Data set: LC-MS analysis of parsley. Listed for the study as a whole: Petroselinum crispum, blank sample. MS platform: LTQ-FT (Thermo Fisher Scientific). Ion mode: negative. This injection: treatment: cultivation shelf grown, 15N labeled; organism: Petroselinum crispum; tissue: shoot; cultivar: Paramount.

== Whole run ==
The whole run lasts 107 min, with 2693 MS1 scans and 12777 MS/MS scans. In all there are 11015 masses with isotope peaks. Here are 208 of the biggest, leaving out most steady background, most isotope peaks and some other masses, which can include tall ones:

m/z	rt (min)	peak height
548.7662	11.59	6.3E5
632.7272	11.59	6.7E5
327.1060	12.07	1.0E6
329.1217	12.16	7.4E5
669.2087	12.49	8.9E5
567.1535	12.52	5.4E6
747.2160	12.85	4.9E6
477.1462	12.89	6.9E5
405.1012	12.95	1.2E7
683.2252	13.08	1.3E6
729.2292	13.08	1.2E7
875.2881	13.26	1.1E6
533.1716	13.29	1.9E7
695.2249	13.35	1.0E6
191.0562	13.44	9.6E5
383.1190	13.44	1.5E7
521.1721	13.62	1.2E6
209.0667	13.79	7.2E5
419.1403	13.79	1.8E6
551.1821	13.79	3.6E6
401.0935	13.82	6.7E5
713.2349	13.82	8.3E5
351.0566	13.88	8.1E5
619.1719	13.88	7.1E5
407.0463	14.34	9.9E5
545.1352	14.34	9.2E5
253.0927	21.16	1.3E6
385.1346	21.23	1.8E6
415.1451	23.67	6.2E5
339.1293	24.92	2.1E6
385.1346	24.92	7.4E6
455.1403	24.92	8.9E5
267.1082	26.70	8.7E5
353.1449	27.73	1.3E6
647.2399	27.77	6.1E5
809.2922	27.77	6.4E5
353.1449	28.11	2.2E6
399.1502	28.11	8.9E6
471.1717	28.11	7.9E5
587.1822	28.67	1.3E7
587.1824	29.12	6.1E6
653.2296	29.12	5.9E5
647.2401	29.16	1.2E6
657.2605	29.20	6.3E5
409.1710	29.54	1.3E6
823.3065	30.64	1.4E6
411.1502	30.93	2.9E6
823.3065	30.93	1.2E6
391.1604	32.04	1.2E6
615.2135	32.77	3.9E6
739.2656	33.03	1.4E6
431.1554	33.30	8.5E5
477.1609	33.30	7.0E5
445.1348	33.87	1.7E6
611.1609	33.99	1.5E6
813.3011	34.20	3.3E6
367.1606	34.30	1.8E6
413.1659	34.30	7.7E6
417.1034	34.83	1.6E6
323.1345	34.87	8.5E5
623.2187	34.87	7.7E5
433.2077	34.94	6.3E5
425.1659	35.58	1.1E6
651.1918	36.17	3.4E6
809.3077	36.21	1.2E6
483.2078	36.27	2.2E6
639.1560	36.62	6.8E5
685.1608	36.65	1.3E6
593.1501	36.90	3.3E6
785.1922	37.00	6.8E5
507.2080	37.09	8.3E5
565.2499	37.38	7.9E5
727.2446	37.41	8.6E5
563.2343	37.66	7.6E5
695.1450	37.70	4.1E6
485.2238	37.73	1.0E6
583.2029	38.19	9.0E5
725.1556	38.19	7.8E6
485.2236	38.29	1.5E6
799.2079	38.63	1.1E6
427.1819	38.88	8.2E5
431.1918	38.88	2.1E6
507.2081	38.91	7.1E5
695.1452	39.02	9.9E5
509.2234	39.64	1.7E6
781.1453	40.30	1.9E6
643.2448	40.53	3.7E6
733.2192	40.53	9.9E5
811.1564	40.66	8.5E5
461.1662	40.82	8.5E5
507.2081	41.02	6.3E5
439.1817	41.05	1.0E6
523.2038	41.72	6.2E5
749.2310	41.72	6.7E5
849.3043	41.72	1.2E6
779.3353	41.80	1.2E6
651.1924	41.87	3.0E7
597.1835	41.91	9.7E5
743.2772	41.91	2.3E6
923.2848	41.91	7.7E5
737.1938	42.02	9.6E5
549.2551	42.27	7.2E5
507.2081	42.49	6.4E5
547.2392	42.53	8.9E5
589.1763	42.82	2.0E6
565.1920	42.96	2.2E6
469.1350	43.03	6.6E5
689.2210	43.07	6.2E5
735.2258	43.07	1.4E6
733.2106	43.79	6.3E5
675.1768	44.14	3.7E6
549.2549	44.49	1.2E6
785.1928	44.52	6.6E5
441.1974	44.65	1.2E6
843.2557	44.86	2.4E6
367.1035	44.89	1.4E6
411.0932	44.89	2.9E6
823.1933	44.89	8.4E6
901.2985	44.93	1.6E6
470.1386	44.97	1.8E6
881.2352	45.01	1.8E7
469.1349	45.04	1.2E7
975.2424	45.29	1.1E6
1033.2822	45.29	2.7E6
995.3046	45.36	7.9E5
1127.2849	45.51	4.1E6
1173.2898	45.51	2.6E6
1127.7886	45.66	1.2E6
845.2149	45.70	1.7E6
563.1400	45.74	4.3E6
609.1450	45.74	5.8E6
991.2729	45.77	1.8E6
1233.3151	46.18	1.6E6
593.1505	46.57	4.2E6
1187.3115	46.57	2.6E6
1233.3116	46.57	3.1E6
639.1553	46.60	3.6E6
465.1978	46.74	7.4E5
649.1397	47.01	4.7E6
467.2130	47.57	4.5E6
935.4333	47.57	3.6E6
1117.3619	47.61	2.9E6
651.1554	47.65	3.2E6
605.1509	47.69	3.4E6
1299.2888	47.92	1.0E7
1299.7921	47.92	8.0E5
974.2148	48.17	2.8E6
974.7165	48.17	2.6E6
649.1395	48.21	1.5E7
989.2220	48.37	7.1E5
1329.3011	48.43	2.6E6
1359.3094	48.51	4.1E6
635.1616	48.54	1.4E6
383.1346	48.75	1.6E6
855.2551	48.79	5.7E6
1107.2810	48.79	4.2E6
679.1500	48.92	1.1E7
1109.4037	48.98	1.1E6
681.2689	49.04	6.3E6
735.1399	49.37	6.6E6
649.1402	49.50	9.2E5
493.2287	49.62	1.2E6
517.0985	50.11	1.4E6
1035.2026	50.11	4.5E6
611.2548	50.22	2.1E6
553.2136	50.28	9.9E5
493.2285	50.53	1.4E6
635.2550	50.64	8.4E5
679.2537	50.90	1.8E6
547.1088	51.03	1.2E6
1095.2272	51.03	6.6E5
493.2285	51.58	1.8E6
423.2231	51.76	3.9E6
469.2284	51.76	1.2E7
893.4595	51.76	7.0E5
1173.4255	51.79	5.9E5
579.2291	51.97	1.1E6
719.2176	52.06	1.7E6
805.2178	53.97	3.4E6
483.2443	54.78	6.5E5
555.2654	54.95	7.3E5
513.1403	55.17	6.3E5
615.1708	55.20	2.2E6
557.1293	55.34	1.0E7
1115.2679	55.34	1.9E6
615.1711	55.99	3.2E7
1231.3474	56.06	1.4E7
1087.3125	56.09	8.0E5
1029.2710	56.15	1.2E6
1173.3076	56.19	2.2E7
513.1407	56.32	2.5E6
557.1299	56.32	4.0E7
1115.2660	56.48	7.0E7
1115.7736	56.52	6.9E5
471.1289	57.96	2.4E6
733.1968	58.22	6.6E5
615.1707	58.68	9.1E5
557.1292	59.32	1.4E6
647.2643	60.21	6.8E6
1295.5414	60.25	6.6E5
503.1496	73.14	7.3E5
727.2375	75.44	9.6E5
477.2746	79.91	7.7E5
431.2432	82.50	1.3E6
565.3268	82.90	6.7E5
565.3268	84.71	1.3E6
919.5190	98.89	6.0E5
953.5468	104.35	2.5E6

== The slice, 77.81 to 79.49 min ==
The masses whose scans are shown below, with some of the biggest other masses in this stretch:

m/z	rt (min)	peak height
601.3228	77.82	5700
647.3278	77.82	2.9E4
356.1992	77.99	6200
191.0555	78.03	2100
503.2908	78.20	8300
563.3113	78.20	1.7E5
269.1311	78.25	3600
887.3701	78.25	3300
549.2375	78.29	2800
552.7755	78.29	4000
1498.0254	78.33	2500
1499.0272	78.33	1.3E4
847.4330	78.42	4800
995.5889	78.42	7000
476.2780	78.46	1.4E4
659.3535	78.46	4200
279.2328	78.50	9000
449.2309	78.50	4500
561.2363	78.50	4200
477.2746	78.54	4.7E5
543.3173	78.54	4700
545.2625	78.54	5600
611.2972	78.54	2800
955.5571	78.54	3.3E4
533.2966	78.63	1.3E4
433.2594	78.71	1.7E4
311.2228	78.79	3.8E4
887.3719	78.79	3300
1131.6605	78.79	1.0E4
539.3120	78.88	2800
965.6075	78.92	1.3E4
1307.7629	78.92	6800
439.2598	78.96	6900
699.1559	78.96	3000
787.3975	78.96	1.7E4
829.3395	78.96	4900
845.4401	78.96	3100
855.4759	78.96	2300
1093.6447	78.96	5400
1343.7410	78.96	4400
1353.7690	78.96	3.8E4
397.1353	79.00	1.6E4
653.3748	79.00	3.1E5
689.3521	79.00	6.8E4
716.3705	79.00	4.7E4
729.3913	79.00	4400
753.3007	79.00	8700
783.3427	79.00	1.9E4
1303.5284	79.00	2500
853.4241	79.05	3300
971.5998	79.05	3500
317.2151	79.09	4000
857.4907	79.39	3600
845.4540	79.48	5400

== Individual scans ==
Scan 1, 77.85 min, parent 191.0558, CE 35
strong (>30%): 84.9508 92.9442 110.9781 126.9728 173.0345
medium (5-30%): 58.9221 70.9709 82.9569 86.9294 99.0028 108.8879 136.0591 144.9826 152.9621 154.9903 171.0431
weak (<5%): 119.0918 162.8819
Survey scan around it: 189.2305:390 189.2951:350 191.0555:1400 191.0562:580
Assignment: Best ion formula, uncertain: C7H11O6-. Some main peaks are unassigned, so the spectrum may be mixed.

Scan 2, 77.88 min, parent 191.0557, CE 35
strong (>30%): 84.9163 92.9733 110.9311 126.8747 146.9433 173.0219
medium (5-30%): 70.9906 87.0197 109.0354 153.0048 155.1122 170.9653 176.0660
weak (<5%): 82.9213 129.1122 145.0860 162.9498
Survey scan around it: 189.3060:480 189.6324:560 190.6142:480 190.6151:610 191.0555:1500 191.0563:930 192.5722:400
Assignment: Best ion formula, uncertain: C7H11O6-. Some main peaks are unassigned, so the spectrum may be mixed. The spectrum may be mixed.

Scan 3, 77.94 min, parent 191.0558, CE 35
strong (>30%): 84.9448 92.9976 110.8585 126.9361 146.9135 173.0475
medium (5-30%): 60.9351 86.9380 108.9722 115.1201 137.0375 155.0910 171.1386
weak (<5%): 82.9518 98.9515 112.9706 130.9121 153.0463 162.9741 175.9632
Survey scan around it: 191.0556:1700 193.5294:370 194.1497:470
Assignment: Ion C7H11O6-, likely [M-H]- of C7H12O6; structure open. Some main peaks are unassigned, so the spectrum may be mixed.

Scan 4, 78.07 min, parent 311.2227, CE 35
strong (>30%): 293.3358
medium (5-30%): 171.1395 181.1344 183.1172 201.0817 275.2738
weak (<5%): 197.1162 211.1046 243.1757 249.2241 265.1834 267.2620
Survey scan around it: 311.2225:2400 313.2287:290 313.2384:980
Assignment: Best ion formula, uncertain: C18H31O4-. Some main peaks are unassigned, so the spectrum may be mixed.

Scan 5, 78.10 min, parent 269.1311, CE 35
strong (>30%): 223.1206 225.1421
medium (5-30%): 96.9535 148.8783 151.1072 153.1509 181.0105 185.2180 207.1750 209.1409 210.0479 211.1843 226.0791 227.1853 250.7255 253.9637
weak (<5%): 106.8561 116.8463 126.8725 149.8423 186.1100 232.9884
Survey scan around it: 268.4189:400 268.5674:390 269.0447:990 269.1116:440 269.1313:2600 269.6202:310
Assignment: Best ion formula, uncertain: C15H22ClO2-. Some main peaks are unassigned, so the spectrum may be mixed.

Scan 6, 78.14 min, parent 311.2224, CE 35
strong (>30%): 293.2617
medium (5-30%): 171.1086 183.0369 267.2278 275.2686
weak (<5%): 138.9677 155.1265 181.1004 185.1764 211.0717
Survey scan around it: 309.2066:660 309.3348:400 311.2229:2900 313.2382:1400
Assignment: Best ion formula, uncertain: C18H31O4-. A better scan would help confirm this. Some main peaks are unassigned, so the spectrum may be mixed.

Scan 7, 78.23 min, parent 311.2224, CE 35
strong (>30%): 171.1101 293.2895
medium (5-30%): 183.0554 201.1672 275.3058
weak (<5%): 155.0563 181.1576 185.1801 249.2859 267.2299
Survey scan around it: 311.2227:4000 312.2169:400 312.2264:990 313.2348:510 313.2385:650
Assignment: Best ion formula, uncertain: C18H31O4-. A better scan would help confirm this. Some main peaks are unassigned, so the spectrum may be mixed.

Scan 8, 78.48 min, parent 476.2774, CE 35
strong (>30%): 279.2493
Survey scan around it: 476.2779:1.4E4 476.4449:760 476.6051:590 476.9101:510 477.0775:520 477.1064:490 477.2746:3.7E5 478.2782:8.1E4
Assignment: Composition C23H43NO7P-; not identified further. A better scan would help confirm this.

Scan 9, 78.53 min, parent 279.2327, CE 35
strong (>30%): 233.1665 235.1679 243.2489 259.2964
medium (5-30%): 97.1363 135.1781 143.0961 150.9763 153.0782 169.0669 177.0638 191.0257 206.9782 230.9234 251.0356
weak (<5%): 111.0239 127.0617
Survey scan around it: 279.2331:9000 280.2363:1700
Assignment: Best ion formula, uncertain: C18H31O2-. Some main peaks are unassigned, so the spectrum may be mixed.

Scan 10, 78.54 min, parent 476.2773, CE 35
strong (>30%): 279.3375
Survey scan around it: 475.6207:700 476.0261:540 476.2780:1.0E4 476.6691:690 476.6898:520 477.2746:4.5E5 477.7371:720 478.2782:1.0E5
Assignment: Composition C23H43NO7P-; not identified further. A better scan would help confirm this. Some main peaks are unassigned, so the spectrum may be mixed.

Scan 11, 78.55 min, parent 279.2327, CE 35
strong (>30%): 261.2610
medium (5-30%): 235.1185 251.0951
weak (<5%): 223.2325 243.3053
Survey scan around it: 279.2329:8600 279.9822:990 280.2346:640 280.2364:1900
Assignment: Best ion formula, uncertain: C18H31O2-. Some main peaks are unassigned, so the spectrum may be mixed.

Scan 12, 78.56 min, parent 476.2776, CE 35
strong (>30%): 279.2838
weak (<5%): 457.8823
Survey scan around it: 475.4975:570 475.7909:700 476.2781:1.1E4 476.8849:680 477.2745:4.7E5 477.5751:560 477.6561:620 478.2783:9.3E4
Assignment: Composition C23H43NO7P-; not identified further. A better scan would help confirm this.

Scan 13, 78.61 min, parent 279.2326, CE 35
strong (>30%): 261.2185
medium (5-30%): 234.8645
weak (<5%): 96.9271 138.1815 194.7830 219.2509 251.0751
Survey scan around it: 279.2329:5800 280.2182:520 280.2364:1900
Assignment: Best ion formula, uncertain: C18H31O2-.

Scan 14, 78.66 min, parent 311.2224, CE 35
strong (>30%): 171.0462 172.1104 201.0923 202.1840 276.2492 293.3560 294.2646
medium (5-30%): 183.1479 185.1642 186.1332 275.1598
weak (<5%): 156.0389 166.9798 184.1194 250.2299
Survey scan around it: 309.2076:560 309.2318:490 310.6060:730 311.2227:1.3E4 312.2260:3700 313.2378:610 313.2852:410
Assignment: Best ion formula, uncertain: C18H31O4-. Some main peaks are unassigned, so the spectrum may be mixed.

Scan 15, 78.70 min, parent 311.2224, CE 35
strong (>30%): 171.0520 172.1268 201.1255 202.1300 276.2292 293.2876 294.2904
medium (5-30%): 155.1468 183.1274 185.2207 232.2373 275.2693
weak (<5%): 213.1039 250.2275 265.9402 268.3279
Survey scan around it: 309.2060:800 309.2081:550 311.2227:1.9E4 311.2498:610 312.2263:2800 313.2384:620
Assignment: Best ion formula, uncertain: C18H31O4-. Some main peaks are unassigned, so the spectrum may be mixed.

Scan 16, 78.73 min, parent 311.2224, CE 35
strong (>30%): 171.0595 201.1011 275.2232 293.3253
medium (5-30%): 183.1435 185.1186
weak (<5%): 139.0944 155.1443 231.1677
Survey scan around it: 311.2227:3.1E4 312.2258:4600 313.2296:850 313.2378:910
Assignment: Best ion formula, uncertain: C18H31O4-. Some main peaks are unassigned, so the spectrum may be mixed.

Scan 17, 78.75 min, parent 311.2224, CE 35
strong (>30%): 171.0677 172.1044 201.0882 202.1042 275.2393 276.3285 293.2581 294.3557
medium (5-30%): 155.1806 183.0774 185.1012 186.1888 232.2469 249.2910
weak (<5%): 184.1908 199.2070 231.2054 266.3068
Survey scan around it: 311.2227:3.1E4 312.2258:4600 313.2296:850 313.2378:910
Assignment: Best ion formula, uncertain: C18H31O4-. Some main peaks are unassigned, so the spectrum may be mixed.

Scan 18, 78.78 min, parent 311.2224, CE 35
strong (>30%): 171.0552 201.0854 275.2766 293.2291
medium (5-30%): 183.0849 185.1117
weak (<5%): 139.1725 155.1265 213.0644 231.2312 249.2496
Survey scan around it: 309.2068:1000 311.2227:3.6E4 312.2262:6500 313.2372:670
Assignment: Best ion formula, uncertain: C18H31O4-. Some main peaks are unassigned, so the spectrum may be mixed.

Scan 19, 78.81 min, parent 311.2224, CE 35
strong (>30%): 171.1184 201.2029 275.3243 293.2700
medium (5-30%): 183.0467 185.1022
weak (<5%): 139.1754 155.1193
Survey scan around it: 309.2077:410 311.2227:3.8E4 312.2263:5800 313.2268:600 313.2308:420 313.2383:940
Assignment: Best ion formula, uncertain: C18H31O4-. Some main peaks are unassigned, so the spectrum may be mixed.

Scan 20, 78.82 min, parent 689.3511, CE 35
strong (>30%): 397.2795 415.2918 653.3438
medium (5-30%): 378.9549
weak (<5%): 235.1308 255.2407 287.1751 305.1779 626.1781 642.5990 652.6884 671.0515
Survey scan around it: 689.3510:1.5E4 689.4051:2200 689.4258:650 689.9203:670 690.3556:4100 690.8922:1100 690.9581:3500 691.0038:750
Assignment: Best ion formula, uncertain: C31H58ClO14-. This ion alone may not settle the call. Confidence 0.68.
Annotated peaks:
m/z 397.2795 C19H41O8-

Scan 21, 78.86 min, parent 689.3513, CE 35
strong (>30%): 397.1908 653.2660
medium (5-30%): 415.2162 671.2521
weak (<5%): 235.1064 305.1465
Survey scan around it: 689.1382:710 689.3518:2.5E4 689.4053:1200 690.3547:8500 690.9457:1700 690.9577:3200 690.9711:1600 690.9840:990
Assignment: Best ion formula, uncertain: C31H58ClO14-. This ion alone may not settle the call.

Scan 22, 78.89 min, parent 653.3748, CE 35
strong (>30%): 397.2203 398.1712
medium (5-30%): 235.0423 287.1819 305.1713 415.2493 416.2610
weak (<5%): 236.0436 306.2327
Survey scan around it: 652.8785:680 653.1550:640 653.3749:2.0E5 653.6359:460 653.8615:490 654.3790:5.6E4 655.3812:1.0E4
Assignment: Elutes with scan 20, and the two masses fit one molecule, C31H58O14, as [M+Cl]- there and [M-H]- here. That would make the ion C31H57O14-.

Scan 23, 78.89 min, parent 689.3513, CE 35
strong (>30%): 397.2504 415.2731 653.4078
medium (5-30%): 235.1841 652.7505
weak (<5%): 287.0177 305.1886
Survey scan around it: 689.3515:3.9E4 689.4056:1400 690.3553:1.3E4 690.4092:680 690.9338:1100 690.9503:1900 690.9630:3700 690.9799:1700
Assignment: Best ion formula, uncertain: C31H58ClO14-. This ion alone may not settle the call.

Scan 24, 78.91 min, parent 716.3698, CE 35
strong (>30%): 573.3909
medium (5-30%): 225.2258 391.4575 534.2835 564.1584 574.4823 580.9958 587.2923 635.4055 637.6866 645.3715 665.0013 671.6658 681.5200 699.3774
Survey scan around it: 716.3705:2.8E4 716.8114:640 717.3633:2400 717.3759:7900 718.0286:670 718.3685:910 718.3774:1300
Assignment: Appears at about the same time as scan 20, and the two masses fit one molecule, C31H58O14, as [M+Cl]- there and [M+NO3]- here. From this scan alone: Formula candidates: C35H60NO10P2-, score 0.12; C31H58NO17-, score 0.12.

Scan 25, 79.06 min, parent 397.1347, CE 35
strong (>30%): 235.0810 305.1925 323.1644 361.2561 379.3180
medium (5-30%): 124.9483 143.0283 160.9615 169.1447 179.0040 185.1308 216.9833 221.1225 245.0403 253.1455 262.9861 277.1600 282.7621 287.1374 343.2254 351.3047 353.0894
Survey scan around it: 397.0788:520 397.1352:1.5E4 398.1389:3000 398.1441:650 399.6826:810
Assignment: Best ion formula, uncertain: C15H25O12-. A better scan would help confirm this. Some main peaks are unassigned, so the spectrum may be mixed.

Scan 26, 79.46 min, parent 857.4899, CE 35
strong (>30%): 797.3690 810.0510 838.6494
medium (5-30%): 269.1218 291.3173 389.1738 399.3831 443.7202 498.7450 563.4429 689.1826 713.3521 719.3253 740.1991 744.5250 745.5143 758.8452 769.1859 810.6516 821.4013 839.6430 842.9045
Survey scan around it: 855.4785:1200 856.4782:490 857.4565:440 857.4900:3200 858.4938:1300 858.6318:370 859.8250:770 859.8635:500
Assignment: Best ion formula, uncertain: C44H73O16-. Some main peaks are unassigned, so the spectrum may be mixed.

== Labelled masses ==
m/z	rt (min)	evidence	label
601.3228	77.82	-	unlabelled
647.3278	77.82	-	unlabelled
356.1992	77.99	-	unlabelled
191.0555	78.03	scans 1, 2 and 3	probably C7H12O6 [M-H]- (the spectrum may be mixed)
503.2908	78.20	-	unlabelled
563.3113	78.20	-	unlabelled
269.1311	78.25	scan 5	tentatively C15H22ClO2- (the spectrum may be mixed)
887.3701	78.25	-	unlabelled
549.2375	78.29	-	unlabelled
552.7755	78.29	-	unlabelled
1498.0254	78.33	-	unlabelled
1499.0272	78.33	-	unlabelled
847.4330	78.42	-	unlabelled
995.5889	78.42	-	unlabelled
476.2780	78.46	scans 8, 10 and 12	probably C23H43NO7P-
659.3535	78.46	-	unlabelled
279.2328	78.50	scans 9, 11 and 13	tentatively C18H31O2- (the spectrum may be mixed)
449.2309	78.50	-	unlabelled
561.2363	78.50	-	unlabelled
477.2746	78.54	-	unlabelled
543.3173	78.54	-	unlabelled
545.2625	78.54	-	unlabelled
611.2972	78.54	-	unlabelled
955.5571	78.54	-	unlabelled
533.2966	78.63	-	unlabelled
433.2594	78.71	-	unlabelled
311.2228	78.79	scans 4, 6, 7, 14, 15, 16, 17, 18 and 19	tentatively C18H31O4- (the spectrum may be mixed)
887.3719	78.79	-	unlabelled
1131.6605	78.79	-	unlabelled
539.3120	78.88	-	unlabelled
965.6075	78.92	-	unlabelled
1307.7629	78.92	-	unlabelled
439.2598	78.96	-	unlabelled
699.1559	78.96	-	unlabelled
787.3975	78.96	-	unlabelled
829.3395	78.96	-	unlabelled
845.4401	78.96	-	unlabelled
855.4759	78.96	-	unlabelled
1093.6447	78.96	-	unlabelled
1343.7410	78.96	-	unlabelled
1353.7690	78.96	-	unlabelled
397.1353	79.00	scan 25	tentatively C15H25O12- (the spectrum may be mixed)
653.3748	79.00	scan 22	tentatively C31H57O14- (the spectrum may be mixed), which with 689.3521 and 716.3705 fits [M-H]- of C31H58O14
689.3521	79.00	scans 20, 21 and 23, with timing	probably [M+Cl]- of the molecule that gives 653.3748 (tentatively C31H58O14)
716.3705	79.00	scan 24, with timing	probably [M+NO3]- of the molecule that gives 653.3748 (tentatively C31H58O14)
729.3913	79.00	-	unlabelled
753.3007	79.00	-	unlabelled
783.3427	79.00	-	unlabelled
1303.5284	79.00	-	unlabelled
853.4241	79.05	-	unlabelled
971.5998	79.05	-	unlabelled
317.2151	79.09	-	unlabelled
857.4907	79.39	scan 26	tentatively C44H73O16- (the spectrum may be mixed)
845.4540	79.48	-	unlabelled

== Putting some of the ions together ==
- At 79.00 min, 3 masses probably come from one molecule, C31H58O14: 653.3748 [M-H]-, 689.3521 [M+Cl]- and 716.3705 [M+NO3]-.